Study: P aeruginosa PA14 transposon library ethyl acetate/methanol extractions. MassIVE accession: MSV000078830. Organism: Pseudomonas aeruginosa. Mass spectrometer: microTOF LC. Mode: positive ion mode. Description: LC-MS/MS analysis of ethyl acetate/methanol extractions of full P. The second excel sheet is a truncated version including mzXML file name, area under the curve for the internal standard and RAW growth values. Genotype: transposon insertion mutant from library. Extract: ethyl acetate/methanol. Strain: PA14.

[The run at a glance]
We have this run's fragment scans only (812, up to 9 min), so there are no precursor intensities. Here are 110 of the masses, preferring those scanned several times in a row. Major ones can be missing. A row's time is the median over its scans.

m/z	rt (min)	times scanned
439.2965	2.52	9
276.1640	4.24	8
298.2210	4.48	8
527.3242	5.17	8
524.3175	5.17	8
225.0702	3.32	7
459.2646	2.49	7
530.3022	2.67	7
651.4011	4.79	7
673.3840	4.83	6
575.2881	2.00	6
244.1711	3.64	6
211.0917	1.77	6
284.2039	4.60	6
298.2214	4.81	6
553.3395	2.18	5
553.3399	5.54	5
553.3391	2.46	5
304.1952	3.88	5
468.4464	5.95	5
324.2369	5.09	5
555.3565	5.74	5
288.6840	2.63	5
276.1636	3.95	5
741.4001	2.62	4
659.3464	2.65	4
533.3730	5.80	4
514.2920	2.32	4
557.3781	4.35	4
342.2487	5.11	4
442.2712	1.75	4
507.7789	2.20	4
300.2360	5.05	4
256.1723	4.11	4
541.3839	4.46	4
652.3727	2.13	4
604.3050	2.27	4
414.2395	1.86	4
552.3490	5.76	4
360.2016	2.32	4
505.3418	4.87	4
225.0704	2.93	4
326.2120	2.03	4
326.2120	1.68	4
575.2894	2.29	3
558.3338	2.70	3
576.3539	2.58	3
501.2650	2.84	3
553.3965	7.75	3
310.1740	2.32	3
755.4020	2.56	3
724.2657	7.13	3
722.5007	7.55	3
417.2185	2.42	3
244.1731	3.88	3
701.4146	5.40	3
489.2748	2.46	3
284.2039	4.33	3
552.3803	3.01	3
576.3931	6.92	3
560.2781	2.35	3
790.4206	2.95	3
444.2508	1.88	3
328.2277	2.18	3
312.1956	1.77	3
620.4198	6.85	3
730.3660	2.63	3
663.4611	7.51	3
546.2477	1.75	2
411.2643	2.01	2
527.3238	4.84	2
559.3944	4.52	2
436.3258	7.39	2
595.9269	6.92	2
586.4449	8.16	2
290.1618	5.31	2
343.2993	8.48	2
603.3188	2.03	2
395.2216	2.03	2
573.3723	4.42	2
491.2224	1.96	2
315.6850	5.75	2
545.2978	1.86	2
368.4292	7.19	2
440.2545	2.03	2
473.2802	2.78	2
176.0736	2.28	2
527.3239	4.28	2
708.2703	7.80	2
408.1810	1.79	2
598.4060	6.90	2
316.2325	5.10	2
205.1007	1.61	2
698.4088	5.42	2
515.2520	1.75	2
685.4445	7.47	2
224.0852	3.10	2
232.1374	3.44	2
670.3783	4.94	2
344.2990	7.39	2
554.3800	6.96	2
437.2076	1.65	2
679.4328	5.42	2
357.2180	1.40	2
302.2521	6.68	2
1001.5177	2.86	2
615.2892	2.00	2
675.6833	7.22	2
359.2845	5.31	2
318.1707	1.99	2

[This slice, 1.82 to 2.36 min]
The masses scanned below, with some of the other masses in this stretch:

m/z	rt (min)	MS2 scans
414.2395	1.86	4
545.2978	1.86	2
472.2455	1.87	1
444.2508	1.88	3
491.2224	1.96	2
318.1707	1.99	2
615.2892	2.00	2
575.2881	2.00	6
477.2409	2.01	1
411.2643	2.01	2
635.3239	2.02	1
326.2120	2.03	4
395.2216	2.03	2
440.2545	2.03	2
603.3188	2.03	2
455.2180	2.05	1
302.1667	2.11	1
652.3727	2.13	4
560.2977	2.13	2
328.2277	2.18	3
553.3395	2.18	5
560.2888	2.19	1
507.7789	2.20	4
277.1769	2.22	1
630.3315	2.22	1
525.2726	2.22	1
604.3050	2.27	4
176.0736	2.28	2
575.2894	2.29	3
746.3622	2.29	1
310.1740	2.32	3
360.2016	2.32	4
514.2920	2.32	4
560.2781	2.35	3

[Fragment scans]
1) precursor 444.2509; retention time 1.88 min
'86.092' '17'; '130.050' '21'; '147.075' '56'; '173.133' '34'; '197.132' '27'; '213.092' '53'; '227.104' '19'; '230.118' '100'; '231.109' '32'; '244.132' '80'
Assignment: Tentative composition C19H34N5O7+. A better scan would help confirm this.
Peak assignments:
  130.050 C5H8NO3+
  173.133 C13H17+
  197.132 C15H17+
  213.092 C14H13O2+
  230.118 C14H16NO2+
  231.109 C8H15N4O4+

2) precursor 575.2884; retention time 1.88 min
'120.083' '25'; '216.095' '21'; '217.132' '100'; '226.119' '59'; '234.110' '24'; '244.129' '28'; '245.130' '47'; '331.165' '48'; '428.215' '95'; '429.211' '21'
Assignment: [M+H]+ of C27H38N6O8; a weak lead is NC(=O)CCC(NC(=O)C1CCCN1C(=O)C1CCCN1C(=O)C(N)Cc1ccccc1)C(=O)NC(CO)C(=O)O or something close to it. Likely class: Polypeptides. A better scan would help confirm this.
Peak assignments:
  226.119 C10H16N3O3+
  244.129 C10H18N3O4+

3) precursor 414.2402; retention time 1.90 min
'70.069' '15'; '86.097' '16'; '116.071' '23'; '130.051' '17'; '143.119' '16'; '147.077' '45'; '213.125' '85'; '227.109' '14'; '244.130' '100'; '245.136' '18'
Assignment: Likely formula C18H31N5O6 ([M+H]+, ion C18H32N5O6+). A better scan would help confirm this.
Peak assignments:
  86.097 C5H12N+
  116.071 C5H10NO2+
  130.051 C5H8NO3+
  143.119 C7H15N2O+
  147.077 C5H11N2O3+
  227.109 C15H15O2+
  244.130 C10H18N3O4+

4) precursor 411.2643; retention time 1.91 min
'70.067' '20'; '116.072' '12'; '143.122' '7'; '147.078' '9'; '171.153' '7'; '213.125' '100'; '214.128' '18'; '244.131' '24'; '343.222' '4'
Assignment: [M+H]+ of C20H34N4O5; a weak lead is CC(C)C(N)C(=O)NC(C(=O)N1CCCC1C(=O)N1CCCC1C(=O)O)C(C)C or something close to it. Likely class: Polypeptides.
Peak assignments:
  70.067 C4H8N+
  116.072 C5H10NO2+
  147.078 C5H11N2O3+
  244.131 C10H18N3O4+
  343.222 C17H31N2O5+

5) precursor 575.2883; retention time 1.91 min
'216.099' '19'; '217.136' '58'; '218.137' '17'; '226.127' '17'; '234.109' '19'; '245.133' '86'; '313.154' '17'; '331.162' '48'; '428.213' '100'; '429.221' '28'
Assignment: [M+H]+ of C27H38N6O8; a weak lead is NC(=O)CCC(NC(=O)C1CCCN1C(=O)C1CCCN1C(=O)C(N)Cc1ccccc1)C(=O)NC(CO)C(=O)O or something close to it. Likely class: Polypeptides. A better scan would help confirm this.
Peak assignments:
  216.099 C8H14N3O4+
  217.136 C13H17N2O+
  234.109 C8H16N3O5+

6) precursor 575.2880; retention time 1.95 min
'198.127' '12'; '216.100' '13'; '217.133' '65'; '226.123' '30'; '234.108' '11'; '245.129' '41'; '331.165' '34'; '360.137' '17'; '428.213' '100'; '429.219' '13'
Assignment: [M+H]+ of C27H38N6O8; a weak lead is NC(=O)CCC(NC(=O)C1CCCN1C(=O)C1CCCN1C(=O)C(N)Cc1ccccc1)C(=O)NC(CO)C(=O)O or something close to it. Likely class: Polypeptides. A better scan would help confirm this.
Peak assignments:
  198.127 C14H16N+
  217.133 C13H17N2O+
  226.123 C15H16NO+
  234.108 C8H16N3O5+
  245.129 C14H17N2O2+
  360.137 C14H22N3O8+

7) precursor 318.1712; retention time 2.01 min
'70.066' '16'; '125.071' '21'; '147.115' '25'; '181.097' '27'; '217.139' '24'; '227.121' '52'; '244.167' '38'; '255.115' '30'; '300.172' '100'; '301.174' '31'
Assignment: Tentative composition C18H24NO4+. A better scan would help confirm this. Some main peaks are unassigned, so the spectrum may be mixed.

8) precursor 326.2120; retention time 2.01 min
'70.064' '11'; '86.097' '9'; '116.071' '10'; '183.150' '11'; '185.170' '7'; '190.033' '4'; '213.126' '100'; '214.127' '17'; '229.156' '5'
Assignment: Tentative composition C16H28N3O4+. A better scan would help confirm this.
Structure candidates for C16H27N3O4 [M+H]+, most likely first:
  Leu-Pro-Pro, CC(C)CC(N)C(=O)N1CCCC1C(=O)N1CCCC1C(=O)O: 23%
  Ile-Pro-Pro, CCC(C)C(N)C(=O)N1CCCC1C(=O)N1CCCC1C(=O)O: 23%
  none of these: 54%
Peak assignments:
  70.064 C4H8N+
  86.097 C5H12N+
  116.071 C5H10NO2+
  183.150 C10H19N2O+
  213.126 C15H17O+
  229.156 C11H21N2O3+

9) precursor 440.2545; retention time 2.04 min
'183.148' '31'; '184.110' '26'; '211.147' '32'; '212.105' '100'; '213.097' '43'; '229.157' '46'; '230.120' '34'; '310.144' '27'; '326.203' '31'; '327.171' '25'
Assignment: Likely formula C20H33N5O6 ([M+H]+, ion C20H34N5O6+). A better scan would help confirm this.
Structure candidates for C20H33N5O6 [M+H]+, most likely first:
  CCC(C)C(N)C(=O)N1CCCC1C(=O)NC(CC(N)=O)C(=O)N1CCCC1C(=O)O (in silico): 5%
  CC(C)CC(N)C(=O)N1CCCC1C(=O)NC(CC(N)=O)C(=O)N1CCCC1C(=O)O (in silico): 5%
  none of these: 90%
Peak assignments:
  211.147 C16H19+
  213.097 C8H13N4O3+
  229.157 C16H21O+
  230.120 C14H16NO2+
  326.203 C11H28N5O6+
  327.171 C19H23N2O3+

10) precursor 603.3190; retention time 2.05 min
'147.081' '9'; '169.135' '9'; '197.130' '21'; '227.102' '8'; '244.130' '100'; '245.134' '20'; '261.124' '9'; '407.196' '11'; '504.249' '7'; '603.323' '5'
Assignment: Likely CC(C)C(N)C(=O)N1CCCC1C(=O)NC(Cc1ccc(O)cc1)C(=O)N1CCCC1C(=O)NC(CCC(N)=O)C(=O)O or a close isomer (C29H42N6O8, [M+H]+). Likely class: Polypeptides.
Peak assignments:
  147.081 C10H11O+
  169.135 C9H17N2O+
  197.130 C10H17N2O2+
  504.249 C24H34N5O7+

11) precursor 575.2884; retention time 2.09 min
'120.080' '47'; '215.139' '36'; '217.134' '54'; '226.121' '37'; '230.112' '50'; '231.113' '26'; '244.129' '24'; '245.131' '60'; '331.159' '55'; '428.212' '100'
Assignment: Likely NC(=O)CCC(NC(=O)C1CCCN1C(=O)C1CCCN1C(=O)C(N)Cc1ccccc1)C(=O)NC(CO)C(=O)O or a close isomer (C27H38N6O8, [M+H]+). A better scan would help confirm this.
Peak assignments:
  120.080 C8H10N+
  215.139 C10H19N2O3+
  217.134 C13H17N2O+
  230.112 C9H16N3O4+
  231.113 C13H15N2O2+
  244.129 C10H18N3O4+

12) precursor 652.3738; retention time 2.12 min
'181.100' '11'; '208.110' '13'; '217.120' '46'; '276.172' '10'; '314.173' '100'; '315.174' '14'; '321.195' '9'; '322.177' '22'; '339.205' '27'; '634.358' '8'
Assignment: Likely formula C30H49N7O9 ([M+H]+, ion C30H50N7O9+).
Structure candidates for C30H49N7O9 [M+H]+, most likely first:
  CC(C)CC(NC(=O)C1CCCN1C(=O)C(N)CCC(N)=O)C(=O)N1CCCC1C(=O)N1CCCC1C(=O)NC(C(=O)O)C(C)O (in silico): 13%
  none of these: 87%
Peak assignments:
  181.100 C14H13+
  634.358 C30H48N7O8+

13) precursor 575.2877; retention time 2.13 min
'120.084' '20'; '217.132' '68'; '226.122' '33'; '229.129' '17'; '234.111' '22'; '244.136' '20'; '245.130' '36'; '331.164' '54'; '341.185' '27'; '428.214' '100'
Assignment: Likely NC(=O)CCC(NC(=O)C1CCCN1C(=O)C1CCCN1C(=O)C(N)Cc1ccccc1)C(=O)NC(CO)C(=O)O or a close isomer (C27H38N6O8, [M+H]+). Likely class: Polypeptides. A better scan would help confirm this.
Peak assignments:
  226.122 C15H16NO+
  229.129 C9H17N4O3+
  234.111 C13H16NO3+
  244.136 C15H18NO2+

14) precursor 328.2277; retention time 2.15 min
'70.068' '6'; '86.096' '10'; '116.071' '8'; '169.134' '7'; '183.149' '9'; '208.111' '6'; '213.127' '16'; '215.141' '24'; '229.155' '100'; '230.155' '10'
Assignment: [M+H]+ of C16H29N3O4; a weak lead is Ile-Pro-Val, CCC(C)C(N)C(=O)N1CCCC1C(=O)NC(C(=O)O)C(C)C or something close to it. Likely class: Carboxylic acids and derivatives.
Peak assignments:
  86.096 C5H12N+
  116.071 C5H10NO2+
  169.134 C9H17N2O+
  183.149 C10H19N2O+
  213.127 C15H17O+
  229.155 C11H21N2O3+
  230.155 C15H20NO+

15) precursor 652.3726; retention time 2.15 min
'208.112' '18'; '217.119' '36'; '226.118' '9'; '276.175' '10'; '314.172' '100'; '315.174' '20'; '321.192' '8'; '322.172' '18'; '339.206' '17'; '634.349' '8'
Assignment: Likely formula C30H49N7O9 ([M+H]+, ion C30H50N7O9+). Likely class: Polypeptides.
Structure candidates for C30H49N7O9 [M+H]+, most likely first:
  CC(C)CC(NC(=O)C1CCCN1C(=O)C(N)CCC(N)=O)C(=O)N1CCCC1C(=O)N1CCCC1C(=O)NC(C(=O)O)C(C)O (in silico): 13%
  none of these: 87%
Peak assignments:
  208.112 C15H14N+
  226.118 C10H16N3O3+
  322.172 C11H24N5O6+
  634.349 C30H48N7O8+

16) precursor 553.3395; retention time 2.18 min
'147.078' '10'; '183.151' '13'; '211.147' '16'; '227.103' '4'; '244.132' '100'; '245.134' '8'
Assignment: [M+H]+ of C26H44N6O7; a weak lead is CC(C)CC(N)C(=O)N1CCCC1C(=O)NC(C(=O)N1CCCC1C(=O)NC(CCC(N)=O)C(=O)O)C(C)C or something close to it.
Peak assignments:
  183.151 C10H19N2O+
  211.147 C16H19+

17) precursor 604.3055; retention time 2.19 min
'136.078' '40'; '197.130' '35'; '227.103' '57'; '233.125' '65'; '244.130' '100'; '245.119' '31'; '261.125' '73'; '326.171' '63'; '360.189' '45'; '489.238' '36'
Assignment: Tentative composition C29H42N5O9+. A better scan would help confirm this.
Structure candidates for C29H41N5O9 [M+H]+, most likely first:
  beta-casochemotide-1, CC(C)C(NC(=O)C1CCCN1C(=O)C(N)Cc1ccc(O)cc1)C(=O)NC(CCC(=O)O)C(=O)N1CCCC1C(=O)O: 29%
  none of these: 71%
Peak assignments:
  197.130 C10H17N2O2+
  227.103 C10H15N2O4+
  233.125 C8H17N4O4+
  489.238 C24H33N4O7+

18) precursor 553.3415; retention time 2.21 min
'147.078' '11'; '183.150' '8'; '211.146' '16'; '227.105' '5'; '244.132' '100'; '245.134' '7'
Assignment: [M+H]+ of C26H44N6O7; a weak lead is CC(C)CC(N)C(=O)N1CCCC1C(=O)NC(C(=O)N1CCCC1C(=O)NC(CCC(N)=O)C(=O)O)C(C)C or something close to it.
Peak assignments:
  183.150 C10H19N2O+
  244.132 C15H18NO2+

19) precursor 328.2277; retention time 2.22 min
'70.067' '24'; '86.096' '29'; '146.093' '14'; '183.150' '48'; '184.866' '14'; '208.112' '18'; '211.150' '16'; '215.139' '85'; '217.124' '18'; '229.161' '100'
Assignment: Tentative composition C16H30N3O4+. A better scan would help confirm this.
Structure candidates for C16H29N3O4 [M+H]+, most likely first:
  Ile-Pro-Val, CCC(C)C(N)C(=O)N1CCCC1C(=O)NC(C(=O)O)C(C)C: 15%
  CCC(C)C(NC(=O)C1CCCN1C(=O)C(N)C(C)C)C(=O)O: 6%
  Leu-Pro-Val, CC(C)CC(N)C(=O)N1CCCC1C(=O)NC(C(=O)O)C(C)C: 4%
  none of these: 75%
Peak assignments:
  70.067 C4H8N+
  86.096 C5H12N+
  146.093 C5H12N3O2+
  183.150 C10H19N2O+
  215.139 C10H19N2O3+
  217.124 C14H17O2+

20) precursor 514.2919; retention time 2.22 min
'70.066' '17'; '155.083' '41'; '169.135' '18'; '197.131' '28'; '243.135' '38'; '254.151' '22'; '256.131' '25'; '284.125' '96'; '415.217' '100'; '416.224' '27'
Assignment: Likely formula C23H39N5O8 ([M+H]+, ion C23H40N5O8+). A better scan would help confirm this.
Peak assignments:
  70.066 C4H8N+
  155.083 C7H11N2O2+
  169.135 C9H17N2O+
  254.151 C12H20N3O3+
  284.125 C12H18N3O5+
  415.217 C18H31N4O7+
  416.224 C20H34NO8+

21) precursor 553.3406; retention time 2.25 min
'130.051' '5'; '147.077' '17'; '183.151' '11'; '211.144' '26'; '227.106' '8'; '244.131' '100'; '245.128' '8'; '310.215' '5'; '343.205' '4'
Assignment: [M+H]+ of C26H44N6O7; a weak lead is CC(C)CC(N)C(=O)N1CCCC1C(=O)NC(C(=O)N1CCCC1C(=O)NC(CCC(N)=O)C(=O)O)C(C)C or something close to it.
Peak assignments:
  130.051 C5H8NO3+
  147.077 C5H11N2O3+
  183.151 C10H19N2O+
  211.144 C11H19N2O2+
  245.128 C14H17N2O2+

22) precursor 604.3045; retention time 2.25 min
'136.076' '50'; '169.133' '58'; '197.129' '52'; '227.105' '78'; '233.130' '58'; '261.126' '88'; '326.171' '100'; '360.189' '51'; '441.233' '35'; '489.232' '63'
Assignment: Likely formula C29H41N5O9 ([M+H]+, ion C29H42N5O9+). A better scan would help confirm this.
Structure candidates for C29H41N5O9 [M+H]+, most likely first:
  beta-casochemotide-1, CC(C)C(NC(=O)C1CCCN1C(=O)C(N)Cc1ccc(O)cc1)C(=O)NC(CCC(=O)O)C(=O)N1CCCC1C(=O)O: 43%
  none of these: 57%
Peak assignments:
  136.076 C8H10NO+
  169.133 C9H17N2O+
  197.129 C10H17N2O2+
  489.232 C24H33N4O7+

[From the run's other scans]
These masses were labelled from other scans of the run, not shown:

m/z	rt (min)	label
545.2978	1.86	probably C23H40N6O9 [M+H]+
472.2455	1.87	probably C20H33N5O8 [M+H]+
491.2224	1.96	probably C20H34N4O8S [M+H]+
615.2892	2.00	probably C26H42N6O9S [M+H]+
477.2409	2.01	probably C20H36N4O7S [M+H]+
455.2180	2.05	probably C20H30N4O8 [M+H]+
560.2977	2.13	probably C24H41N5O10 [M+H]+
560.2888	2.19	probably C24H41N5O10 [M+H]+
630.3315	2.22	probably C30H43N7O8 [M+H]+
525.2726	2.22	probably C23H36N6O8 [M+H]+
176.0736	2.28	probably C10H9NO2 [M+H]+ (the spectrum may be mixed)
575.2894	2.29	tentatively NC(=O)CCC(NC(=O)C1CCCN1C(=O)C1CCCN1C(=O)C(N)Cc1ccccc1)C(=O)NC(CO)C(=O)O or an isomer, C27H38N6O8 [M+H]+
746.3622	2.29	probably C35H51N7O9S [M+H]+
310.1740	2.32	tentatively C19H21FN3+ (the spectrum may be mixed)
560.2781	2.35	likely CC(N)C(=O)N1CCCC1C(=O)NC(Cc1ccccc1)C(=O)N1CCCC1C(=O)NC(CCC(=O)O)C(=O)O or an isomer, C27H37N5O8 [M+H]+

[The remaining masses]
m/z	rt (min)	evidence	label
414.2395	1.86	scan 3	probably C18H31N5O6 [M+H]+
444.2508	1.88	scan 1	tentatively C19H34N5O7+
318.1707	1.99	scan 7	tentatively C18H24NO4+ (the spectrum may be mixed)
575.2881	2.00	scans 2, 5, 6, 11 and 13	likely NC(=O)CCC(NC(=O)C1CCCN1C(=O)C1CCCN1C(=O)C(N)Cc1ccccc1)C(=O)NC(CO)C(=O)O or an isomer, C27H38N6O8 [M+H]+
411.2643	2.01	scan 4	tentatively CC(C)C(N)C(=O)NC(C(=O)N1CCCC1C(=O)N1CCCC1C(=O)O)C(C)C or an isomer, C20H34N4O5 [M+H]+
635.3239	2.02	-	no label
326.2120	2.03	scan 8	tentatively C16H28N3O4+
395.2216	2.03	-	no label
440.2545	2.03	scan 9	probably C20H33N5O6 [M+H]+
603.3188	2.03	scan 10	likely CC(C)C(N)C(=O)N1CCCC1C(=O)NC(Cc1ccc(O)cc1)C(=O)N1CCCC1C(=O)NC(CCC(N)=O)C(=O)O or an isomer, C29H42N6O8 [M+H]+
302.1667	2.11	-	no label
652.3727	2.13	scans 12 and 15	probably C30H49N7O9 [M+H]+
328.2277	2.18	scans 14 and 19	tentatively Ile-Pro-Val or an isomer, C16H29N3O4 [M+H]+
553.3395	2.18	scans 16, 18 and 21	tentatively CC(C)CC(N)C(=O)N1CCCC1C(=O)NC(C(=O)N1CCCC1C(=O)NC(CCC(N)=O)C(=O)O)C(C)C or an isomer, C26H44N6O7 [M+H]+
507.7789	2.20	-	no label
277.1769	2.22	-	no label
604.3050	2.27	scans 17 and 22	probably C29H41N5O9 [M+H]+
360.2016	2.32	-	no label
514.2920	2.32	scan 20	probably C23H39N5O8 [M+H]+